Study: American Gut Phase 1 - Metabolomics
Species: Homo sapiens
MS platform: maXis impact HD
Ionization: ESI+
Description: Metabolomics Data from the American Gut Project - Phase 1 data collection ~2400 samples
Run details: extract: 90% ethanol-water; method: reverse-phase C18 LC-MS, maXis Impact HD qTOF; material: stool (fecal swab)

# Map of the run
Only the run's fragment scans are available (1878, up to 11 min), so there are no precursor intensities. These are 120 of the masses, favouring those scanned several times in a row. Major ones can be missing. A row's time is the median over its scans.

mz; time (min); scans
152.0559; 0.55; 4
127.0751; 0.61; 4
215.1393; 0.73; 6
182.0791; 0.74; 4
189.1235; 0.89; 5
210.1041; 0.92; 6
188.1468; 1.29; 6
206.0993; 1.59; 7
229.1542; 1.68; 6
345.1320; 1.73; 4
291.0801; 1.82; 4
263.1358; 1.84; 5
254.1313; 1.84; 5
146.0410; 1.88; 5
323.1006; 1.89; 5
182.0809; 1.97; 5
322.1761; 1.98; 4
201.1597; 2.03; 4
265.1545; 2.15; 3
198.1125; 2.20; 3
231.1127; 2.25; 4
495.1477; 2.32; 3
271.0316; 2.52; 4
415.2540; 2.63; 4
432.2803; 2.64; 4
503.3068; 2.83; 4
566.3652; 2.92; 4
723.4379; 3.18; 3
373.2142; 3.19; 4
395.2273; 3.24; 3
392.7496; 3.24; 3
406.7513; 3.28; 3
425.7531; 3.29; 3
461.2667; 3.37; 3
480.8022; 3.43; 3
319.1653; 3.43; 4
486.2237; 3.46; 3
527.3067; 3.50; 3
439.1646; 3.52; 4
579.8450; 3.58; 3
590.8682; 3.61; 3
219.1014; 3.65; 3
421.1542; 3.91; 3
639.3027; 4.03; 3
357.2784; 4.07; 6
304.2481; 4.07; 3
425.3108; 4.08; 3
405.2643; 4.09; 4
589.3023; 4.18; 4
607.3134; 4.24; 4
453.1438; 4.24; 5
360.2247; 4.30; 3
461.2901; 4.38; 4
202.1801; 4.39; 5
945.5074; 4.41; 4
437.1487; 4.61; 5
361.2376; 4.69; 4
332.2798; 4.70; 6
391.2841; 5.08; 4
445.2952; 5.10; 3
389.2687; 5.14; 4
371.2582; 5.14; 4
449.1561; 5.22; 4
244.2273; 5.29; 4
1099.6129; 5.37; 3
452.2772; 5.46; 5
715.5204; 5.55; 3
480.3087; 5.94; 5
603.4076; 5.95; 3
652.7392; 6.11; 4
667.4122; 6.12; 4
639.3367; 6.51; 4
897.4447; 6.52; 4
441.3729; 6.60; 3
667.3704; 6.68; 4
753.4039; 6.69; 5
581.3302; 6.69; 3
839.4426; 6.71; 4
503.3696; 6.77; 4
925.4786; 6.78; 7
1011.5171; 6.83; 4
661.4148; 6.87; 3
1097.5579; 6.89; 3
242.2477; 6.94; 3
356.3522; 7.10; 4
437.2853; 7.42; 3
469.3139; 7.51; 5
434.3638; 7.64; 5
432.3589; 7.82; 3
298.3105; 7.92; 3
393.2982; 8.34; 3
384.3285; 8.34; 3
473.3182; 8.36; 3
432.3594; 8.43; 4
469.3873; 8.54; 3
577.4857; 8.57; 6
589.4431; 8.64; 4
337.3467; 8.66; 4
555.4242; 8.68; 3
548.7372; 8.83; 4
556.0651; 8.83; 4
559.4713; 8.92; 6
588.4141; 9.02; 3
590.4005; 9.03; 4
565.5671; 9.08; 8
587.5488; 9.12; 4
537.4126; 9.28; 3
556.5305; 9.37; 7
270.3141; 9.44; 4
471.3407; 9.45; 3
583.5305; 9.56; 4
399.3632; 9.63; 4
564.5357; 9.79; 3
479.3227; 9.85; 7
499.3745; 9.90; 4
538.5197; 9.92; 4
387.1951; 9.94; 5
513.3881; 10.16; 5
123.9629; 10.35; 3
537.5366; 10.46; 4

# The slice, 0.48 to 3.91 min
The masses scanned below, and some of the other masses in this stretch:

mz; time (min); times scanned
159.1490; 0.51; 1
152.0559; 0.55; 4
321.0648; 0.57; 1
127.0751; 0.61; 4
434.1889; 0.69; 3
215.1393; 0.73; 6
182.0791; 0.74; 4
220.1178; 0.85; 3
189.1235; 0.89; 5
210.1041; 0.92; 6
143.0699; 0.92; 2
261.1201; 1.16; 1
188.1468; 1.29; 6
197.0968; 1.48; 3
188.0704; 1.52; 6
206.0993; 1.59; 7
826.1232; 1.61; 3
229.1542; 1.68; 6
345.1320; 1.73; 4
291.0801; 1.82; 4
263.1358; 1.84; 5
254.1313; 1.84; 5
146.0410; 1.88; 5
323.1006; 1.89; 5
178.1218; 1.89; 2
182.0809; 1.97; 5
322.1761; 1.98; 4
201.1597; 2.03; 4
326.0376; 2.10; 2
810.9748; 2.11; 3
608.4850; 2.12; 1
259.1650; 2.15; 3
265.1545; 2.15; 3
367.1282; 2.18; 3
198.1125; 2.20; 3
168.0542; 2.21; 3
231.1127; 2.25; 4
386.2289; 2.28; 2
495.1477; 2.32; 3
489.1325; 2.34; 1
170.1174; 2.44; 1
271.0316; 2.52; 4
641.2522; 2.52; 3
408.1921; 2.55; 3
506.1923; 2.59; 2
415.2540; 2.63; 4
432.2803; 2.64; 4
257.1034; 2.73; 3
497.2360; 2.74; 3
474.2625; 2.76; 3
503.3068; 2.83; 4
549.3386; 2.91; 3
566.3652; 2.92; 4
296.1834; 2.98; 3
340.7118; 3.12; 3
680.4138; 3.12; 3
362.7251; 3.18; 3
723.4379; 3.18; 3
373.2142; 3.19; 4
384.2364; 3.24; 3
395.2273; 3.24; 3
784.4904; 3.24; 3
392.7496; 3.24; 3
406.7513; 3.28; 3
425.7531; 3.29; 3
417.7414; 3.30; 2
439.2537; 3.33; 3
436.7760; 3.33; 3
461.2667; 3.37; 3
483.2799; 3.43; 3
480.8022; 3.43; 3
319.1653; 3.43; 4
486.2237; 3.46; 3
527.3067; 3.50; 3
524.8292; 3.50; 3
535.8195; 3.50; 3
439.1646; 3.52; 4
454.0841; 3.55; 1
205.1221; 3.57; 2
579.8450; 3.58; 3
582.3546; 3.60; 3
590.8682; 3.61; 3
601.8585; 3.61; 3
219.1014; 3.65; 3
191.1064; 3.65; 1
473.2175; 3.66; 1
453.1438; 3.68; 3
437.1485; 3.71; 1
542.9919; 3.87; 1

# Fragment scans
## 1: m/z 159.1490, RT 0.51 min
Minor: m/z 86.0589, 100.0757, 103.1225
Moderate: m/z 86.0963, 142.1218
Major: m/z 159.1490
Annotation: Best structure, with high confidence: C3:0 Cadaverine, CCC(=O)NCCCCCN (C8H18N2O, [M+H]+). Class: Carboxylic acids and derivatives.
Peaks:
- 86.0589 = C4H8NO+ (C4H11N lost)
- 86.0963 = C5H12N+ (C3H7NO lost)
- 100.0757 = C5H10NO+ (C3H9N lost)
- 103.1225 = C5H15N2+ (C3H4O lost)
- 142.1218 = C8H16NO+ (NH3 lost)
- 159.1490 = C8H19N2O+ precursor
Candidates for C8H18N2O [M+H]+, with the chance of each:
- 0.97 C3:0 Cadaverine, CCC(=O)NCCCCCN
- 0.03 not listed

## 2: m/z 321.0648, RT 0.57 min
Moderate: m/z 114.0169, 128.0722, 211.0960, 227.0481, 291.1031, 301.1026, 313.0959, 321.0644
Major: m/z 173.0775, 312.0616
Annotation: No annotation.

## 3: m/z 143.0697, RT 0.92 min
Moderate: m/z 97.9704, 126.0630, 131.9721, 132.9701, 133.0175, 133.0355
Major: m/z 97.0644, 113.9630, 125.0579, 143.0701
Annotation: Tentative composition C7H11O3+. The call may need more than this one scan.

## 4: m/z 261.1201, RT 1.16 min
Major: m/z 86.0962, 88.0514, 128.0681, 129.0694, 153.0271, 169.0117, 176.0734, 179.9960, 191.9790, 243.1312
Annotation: Small ions: 86.0962 C5H12N+.

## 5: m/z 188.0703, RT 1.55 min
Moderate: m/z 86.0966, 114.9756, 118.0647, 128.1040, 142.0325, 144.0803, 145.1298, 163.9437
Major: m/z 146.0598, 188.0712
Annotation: Ion formula C11H10NO2+; adduct and structure open.
Peaks:
- 118.0647 = C8H8N+ (C3H2O2 lost)
- 144.0803 = C10H10N+ (CO2 lost)
- 146.0598 = C9H8NO+ (C2H2O lost)
- 188.0712 = C11H10NO2+ precursor

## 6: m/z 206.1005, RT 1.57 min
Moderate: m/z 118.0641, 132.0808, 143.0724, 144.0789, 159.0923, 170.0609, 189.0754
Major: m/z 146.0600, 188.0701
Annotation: Small ions: 132.0808 C9H10N+, 118.0641 C8H8N+.

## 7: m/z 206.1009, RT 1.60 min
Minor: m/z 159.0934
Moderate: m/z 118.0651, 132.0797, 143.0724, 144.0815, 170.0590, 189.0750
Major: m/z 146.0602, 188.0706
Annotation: [M+H]+ of C11H12N2O2, probably Tryptophan, NC(Cc1c[nH]c2ccccc12)C(=O)O. Class: Indoles and derivatives. The selected precursor is its M+1 isotope peak.

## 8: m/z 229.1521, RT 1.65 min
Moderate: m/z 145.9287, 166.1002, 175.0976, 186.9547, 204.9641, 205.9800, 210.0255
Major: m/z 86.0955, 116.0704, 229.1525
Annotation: Small ions: 86.0955 C5H12N+.

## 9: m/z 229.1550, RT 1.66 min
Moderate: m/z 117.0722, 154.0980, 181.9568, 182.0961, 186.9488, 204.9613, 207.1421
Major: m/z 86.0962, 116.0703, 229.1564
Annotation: Small ions: 116.0703 C5H10NO2+, 86.0962 C5H12N+. Tentative formulas, best first: C11H21N2O3+, score 0.20.

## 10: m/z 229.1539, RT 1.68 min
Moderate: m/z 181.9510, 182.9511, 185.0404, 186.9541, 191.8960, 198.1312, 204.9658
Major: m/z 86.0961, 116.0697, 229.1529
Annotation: Likely formula C11H20N2O3 ([M+H]+, ion C11H21N2O3+). Class: Carboxylic acids and derivatives. This scan alone may not settle the call.
Peaks:
- 86.0961 = C5H12N+ (C6H9NO3 lost)
- 116.0697 = C5H10NO2+ (C6H11NO lost)
- 229.1529 = C11H21N2O3+ precursor

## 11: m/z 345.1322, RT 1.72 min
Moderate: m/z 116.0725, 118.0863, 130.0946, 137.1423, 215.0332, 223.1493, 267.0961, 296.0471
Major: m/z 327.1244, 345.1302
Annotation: Small ions: 118.0863 C5H12NO2+.

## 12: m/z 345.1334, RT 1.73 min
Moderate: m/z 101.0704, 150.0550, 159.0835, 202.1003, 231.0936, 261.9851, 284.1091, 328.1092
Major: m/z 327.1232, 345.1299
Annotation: Small ions: 101.0704 C4H9N2O+.

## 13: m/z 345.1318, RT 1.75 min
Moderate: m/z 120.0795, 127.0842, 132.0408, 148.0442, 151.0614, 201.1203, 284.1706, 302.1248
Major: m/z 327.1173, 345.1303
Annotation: Neutral losses: HNCO to 302.1248.

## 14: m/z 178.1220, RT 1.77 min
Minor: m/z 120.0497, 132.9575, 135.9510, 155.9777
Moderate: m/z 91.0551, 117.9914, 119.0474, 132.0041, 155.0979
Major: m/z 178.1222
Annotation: Ion formula C11H16NO+; adduct and structure open. This scan alone may not settle the call.

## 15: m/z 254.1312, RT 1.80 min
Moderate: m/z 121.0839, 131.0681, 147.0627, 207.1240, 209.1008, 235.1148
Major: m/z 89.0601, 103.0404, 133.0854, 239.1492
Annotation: Likely magnesium adduct ion: MgC8H21N3O3Na+.

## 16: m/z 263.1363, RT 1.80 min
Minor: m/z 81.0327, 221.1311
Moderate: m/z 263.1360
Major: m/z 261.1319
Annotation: Tentative composition C12H20N2NaO3+. This ion alone may not settle the call.

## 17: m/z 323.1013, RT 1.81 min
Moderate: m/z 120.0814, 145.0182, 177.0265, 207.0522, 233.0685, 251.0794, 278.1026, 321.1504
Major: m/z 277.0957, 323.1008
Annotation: Tentative composition C18H15N2O4+. This scan alone may not settle the call.

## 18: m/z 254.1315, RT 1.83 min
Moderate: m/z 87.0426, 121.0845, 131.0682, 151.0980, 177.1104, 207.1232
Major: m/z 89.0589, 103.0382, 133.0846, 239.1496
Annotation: No confident match or formula.

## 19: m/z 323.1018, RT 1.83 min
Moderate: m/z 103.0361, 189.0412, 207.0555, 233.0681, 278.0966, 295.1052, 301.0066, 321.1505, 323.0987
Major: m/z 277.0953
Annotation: Tentative composition C18H15N2O4+.
Peaks:
- 189.0412 = C10H7NO3+•
- 207.0555 = C13H7N2O+ (C5H8O3 lost)
- 233.0681 = C12H11NO4+•
- 277.0953 = C17H13N2O2+ (CH2O2 lost)
- 323.0987 = C18H15N2O4+ precursor

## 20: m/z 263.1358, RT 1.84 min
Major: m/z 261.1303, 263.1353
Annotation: Tentative composition C12H20N2NaO3+. This ion alone may not settle the call.

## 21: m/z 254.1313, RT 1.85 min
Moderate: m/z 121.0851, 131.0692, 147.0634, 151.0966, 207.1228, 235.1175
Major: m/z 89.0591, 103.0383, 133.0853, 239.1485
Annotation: Not annotated.

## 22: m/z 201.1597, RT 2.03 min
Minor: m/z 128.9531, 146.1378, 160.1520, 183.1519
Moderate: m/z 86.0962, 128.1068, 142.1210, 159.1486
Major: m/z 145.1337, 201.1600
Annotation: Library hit: CCC(=O)NCCCCCNC(C)=O; C10H20N2O2; [M+H]+.
Peaks:
- 86.0962 = C5H12N+ (C5H9NO2 lost)
- 128.1068 = C7H14NO+ (C3H7NO lost)
- 145.1337 = C7H17N2O+ (C3H4O lost)
- 159.1486 = C8H19N2O+ (C2H2O lost)
- 201.1600 = C10H21N2O2+ precursor

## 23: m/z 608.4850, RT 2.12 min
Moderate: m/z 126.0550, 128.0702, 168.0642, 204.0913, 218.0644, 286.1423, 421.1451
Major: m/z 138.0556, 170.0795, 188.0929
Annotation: Small ions: 128.0702 C6H10NO2+, 126.0550 C6H8NO2+.

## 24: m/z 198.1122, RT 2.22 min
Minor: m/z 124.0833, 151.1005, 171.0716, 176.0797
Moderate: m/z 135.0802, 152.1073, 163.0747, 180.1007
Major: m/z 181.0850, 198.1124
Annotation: Ion formula C10H16NO3+; adduct and structure open.
Peaks:
- 135.0802 = C9H11O+ (CH5NO2 lost)
- 152.1073 = C9H14NO+ (CH2O2 lost)
- 163.0747 = C10H11O2+ (H2O + NH3 lost)
- 180.1007 = C10H14NO2+ (H2O lost)
- 181.0850 = C10H13O3+ (NH3 lost)
- 198.1124 = C10H16NO3+ precursor

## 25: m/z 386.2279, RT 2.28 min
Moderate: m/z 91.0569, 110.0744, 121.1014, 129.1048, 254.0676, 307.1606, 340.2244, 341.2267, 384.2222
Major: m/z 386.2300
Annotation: Small ions: 121.1014 C9H13+.

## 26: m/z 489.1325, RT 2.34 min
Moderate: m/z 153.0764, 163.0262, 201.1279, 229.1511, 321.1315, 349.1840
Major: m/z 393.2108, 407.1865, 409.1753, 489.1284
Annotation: Neutral losses: SO3 to 409.1753. Small ions: 153.0764 C6H9N4O+.

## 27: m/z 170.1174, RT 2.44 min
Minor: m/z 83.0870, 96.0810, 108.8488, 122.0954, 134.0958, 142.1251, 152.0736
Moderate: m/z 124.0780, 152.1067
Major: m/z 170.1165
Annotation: Likely formula C9H15NO2 ([M+H]+, ion C9H16NO2+).
Peaks:
- 96.0810 = C6H10N+ (C3H6O2 lost)
- 122.0954 = C8H12N+ (CH4O2 lost)
- 134.0958 = C9H12N+ (2 H2O lost)
- 152.1067 = C9H14NO+ (H2O lost)
- 170.1165 = C9H16NO2+ precursor

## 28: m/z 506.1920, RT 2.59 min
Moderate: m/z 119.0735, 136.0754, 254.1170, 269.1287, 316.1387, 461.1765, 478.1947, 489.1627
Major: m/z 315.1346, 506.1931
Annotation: Likely formula C27H27N3O7 ([M+H]+, ion C27H28N3O7+).
Peaks:
- 119.0735 = C8H9N+•
- 136.0754 = C8H10NO+
- 254.1170 = C16H16NO2+
- 315.1346 = C20H17N3O+•
- 478.1947 = C26H28N3O6+ (CO lost)
- 489.1627 = C27H25N2O7+ (NH3 lost)
- 506.1931 = C27H28N3O7+ precursor
Candidates for C27H27N3O7 [M+H]+, with the chance of each:
- 0.14 NC1Cc2ccc(O)c(c2)Oc2ccc(cc2)CC(C(=O)O)NC(=O)C(Cc2ccc(O)cc2)NC1=O (in silico)
- 0.03 NC1Cc2ccc(cc2)Oc2cc(ccc2O)CC(C(=O)O)N=C(O)C(Cc2ccc(O)cc2)N=C1O (in silico)
- 0.83 not listed

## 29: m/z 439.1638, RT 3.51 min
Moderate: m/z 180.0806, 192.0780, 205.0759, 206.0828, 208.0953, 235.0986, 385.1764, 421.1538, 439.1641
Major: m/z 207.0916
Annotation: Ion formula C22H24ClN6O2+; adduct and structure open.
Peaks:
- 180.0806 = C13H10N+
- 192.0780 = C8H15ClNO2+
- 205.0759 = C14H9N2+
- 207.0916 = C14H11N2+
- 235.0986 = C13H16ClN2+
- 385.1764 = C22H21N6O+
- 421.1538 = C22H22ClN6O+ (H2O lost)
- 439.1641 = C22H24ClN6O2+ precursor

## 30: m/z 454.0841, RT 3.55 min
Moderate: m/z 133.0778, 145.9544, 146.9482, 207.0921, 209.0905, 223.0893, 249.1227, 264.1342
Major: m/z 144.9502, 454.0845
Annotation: No confident match or formula.

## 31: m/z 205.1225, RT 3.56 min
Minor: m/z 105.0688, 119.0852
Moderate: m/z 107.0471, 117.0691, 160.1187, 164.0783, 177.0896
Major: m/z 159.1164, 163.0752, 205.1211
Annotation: Ion formula C13H17O2+; adduct and structure open. Class: Phenylpropanoic acids.
Peaks:
- 105.0688 = C8H9+ (C5H8O2 lost)
- 117.0691 = C9H9+ (C4H8O2 lost)
- 119.0852 = C9H11+ (C4H6O2 lost)
- 159.1164 = C12H15+ (CH2O2 lost)
- 163.0752 = C10H11O2+ (C3H6 lost)
- 177.0896 = C11H13O2+ (C2H4 lost)
- 205.1211 = C13H17O2+ precursor

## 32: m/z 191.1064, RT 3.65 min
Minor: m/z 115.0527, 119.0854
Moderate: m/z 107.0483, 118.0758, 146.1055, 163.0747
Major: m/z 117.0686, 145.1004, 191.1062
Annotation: Ion formula C12H15O2+; adduct and structure open. Possibly formed in the source.
Peaks:
- 107.0483 = C7H7O+ (C5H8O lost)
- 117.0686 = C9H9+ (C3H6O2 lost)
- 119.0854 = C9H11+ (C3H4O2 lost)
- 145.1004 = C11H13+ (CH2O2 lost)
- 163.0747 = C10H11O2+ (C2H4 lost)
- 191.1062 = C12H15O2+ precursor

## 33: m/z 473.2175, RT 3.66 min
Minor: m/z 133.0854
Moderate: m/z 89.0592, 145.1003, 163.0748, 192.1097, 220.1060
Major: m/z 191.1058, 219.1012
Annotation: Ion formula C26H33O8+; adduct and structure open. Class: Phenylpropanoic acids.
Peaks:
- 89.0592 = C4H9O2+
- 133.0854 = C6H13O3+
- 145.1003 = C11H13+
- 163.0748 = C10H11O2+
- 191.1058 = C12H15O2+
- 219.1012 = C13H15O3+

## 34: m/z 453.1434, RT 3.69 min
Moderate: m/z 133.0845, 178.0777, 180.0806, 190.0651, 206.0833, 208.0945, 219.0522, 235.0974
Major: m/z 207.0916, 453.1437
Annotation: Likely formula C22H21ClN6O3 ([M+H]+, ion C22H22ClN6O3+).
Peaks:
- 180.0806 = C13H10N+
- 190.0651 = C14H8N+
- 207.0916 = C14H11N2+
- 219.0522 = C8H12ClN2O3+
- 235.0974 = C14H11N4+
- 453.1437 = C22H22ClN6O3+ precursor
Candidates for C22H21ClN6O3 [M+H]+, with the chance of each:
- 0.09 CC(O)CCc1nc(Cl)c(C(=O)O)n1Cc1ccc(-c2ccccc2-c2nn[nH]n2)cc1 (in silico)
- 0.03 CCCC(O)c1nc(Cl)c(C(=O)O)n1Cc1ccc(-c2ccccc2-c2nn[nH]n2)cc1 (in silico)
- 0.88 not listed

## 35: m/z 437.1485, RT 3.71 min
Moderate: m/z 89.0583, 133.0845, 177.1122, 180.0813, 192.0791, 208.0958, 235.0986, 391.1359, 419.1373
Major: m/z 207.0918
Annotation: [M+H]+ of C22H21ClN6O2, probably Losartan carboxylic acid, CCCCc1nc(Cl)c(C(=O)O)n1Cc1ccc(-c2ccccc2-c2nn[nH]n2)cc1.
Peaks:
- 192.0791 = C14H10N+
- 235.0986 = C13H16ClN2+
- 419.1373 = C22H20ClN6O+ (H2O lost)
Candidates for C22H21ClN6O2 [M+H]+, with the chance of each:
- 0.79 Losartan carboxylic acid, CCCCc1nc(Cl)c(C(=O)O)n1Cc1ccc(-c2ccccc2-c2nn[nH]n2)cc1
- 0.21 not listed

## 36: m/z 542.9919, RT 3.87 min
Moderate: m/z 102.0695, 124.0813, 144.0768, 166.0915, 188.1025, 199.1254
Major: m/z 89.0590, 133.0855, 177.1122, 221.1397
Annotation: Small ions: 133.0855 C6H13O3+, 89.0590 C4H9O2+.

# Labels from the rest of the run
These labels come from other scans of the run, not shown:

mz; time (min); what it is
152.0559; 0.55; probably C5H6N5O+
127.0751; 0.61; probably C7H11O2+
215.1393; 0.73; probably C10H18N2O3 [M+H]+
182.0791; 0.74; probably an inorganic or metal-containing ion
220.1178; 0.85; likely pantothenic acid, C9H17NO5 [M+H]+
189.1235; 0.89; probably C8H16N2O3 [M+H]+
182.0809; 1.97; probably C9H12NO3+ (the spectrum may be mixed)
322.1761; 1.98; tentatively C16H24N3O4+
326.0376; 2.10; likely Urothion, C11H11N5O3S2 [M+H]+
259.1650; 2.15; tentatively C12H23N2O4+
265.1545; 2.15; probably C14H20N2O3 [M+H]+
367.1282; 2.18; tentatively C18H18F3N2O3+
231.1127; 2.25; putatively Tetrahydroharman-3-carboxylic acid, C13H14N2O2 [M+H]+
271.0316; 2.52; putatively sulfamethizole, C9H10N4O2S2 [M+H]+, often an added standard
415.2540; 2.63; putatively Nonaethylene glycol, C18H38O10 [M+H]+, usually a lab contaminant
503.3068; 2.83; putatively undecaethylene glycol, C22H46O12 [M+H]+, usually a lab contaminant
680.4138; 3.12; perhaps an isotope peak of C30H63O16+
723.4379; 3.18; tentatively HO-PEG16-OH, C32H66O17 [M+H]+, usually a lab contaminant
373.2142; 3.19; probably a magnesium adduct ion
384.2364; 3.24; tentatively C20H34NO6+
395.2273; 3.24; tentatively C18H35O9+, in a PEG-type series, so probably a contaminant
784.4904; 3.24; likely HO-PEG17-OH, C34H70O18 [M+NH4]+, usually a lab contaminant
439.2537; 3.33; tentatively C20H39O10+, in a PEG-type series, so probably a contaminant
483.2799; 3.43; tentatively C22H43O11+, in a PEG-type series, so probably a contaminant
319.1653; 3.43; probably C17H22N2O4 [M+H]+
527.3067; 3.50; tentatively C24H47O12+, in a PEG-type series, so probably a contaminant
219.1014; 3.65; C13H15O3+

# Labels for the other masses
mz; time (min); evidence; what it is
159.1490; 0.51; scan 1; C3:0 Cadaverine, C8H18N2O [M+H]+
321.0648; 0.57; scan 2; not assigned
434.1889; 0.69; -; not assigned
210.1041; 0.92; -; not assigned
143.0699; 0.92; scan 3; tentatively C7H11O3+
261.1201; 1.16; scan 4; not assigned
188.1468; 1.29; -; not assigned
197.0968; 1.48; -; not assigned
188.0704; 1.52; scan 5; C11H10NO2+
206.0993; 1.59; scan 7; perhaps an isotope peak of C11H13N2O2+
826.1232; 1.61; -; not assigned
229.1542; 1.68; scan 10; probably C11H20N2O3 [M+H]+
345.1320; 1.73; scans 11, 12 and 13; not assigned
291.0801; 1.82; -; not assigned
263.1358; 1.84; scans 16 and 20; tentatively C12H20N2NaO3+
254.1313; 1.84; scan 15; probably a magnesium adduct ion
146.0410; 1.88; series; likely an ethoxylated polymer, one of a series with steps of C2H4O
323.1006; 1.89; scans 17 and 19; tentatively C18H15N2O4+
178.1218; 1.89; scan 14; probably C11H16NO+
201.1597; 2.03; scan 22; putatively CCC(=O)NCCCCCNC(C)=O, C10H20N2O2 [M+H]+
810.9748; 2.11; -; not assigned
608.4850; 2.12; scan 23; not assigned
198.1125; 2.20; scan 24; C10H16NO3+
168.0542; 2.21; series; likely an ethoxylated polymer, one of a series with steps of C2H4O
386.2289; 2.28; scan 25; not assigned
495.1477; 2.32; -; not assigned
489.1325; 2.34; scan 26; not assigned
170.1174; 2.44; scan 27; probably C9H15NO2 [M+H]+
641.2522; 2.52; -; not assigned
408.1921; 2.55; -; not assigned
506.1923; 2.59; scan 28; probably C27H27N3O7 [M+H]+
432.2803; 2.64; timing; probably [M+NH4]+ of the molecule that gives 415.2540 (putatively Nonaethylene glycol), usually a lab contaminant
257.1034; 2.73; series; likely an ethoxylated polymer, one of a series with steps of C2H4O
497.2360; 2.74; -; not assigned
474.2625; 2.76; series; likely an ethoxylated polymer, one of a series with steps of C2H4O
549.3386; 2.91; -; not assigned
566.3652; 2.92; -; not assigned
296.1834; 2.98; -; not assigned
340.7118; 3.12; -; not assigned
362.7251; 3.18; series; likely an ethoxylated polymer, one of a series with steps of C2H4O
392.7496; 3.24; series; likely an ethoxylated polymer, one of a series with steps of C2H4O
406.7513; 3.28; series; likely an ethoxylated polymer, one of a series with steps of C2H4O
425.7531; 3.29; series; likely an ethoxylated polymer, one of a series with steps of C2H4O
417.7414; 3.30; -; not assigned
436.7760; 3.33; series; likely an ethoxylated polymer, one of a series with steps of C2H4O
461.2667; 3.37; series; likely an ethoxylated polymer, one of a series with steps of C2H4O
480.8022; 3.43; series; likely an ethoxylated polymer, one of a series with steps of C2H4O
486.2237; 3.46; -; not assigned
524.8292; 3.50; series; likely an ethoxylated polymer, one of a series with steps of C2H4O
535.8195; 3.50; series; likely an ethoxylated polymer, one of a series with steps of C2H4O
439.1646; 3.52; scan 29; C22H24ClN6O2+
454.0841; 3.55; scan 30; not assigned
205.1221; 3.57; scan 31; C13H17O2+
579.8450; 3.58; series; likely an ethoxylated polymer, one of a series with steps of C2H4O
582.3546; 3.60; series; likely an ethoxylated polymer, one of a series with steps of C2H4O
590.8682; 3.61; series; likely an ethoxylated polymer, one of a series with steps of C2H4O
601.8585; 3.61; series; likely an ethoxylated polymer, one of a series with steps of C2H4O
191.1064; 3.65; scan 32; probably C12H15O2+
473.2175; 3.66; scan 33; C26H33O8+
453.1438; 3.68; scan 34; probably C22H21ClN6O3 [M+H]+
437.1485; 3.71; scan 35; likely Losartan carboxylic acid, C22H21ClN6O2 [M+H]+
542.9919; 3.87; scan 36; not assigned

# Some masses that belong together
- At 2.63 min, 2 masses probably come from one molecule, putatively Nonaethylene glycol (C18H38O10), usually a lab contaminant: 415.2540 [M+H]+ and 432.2803 [M+NH4]+.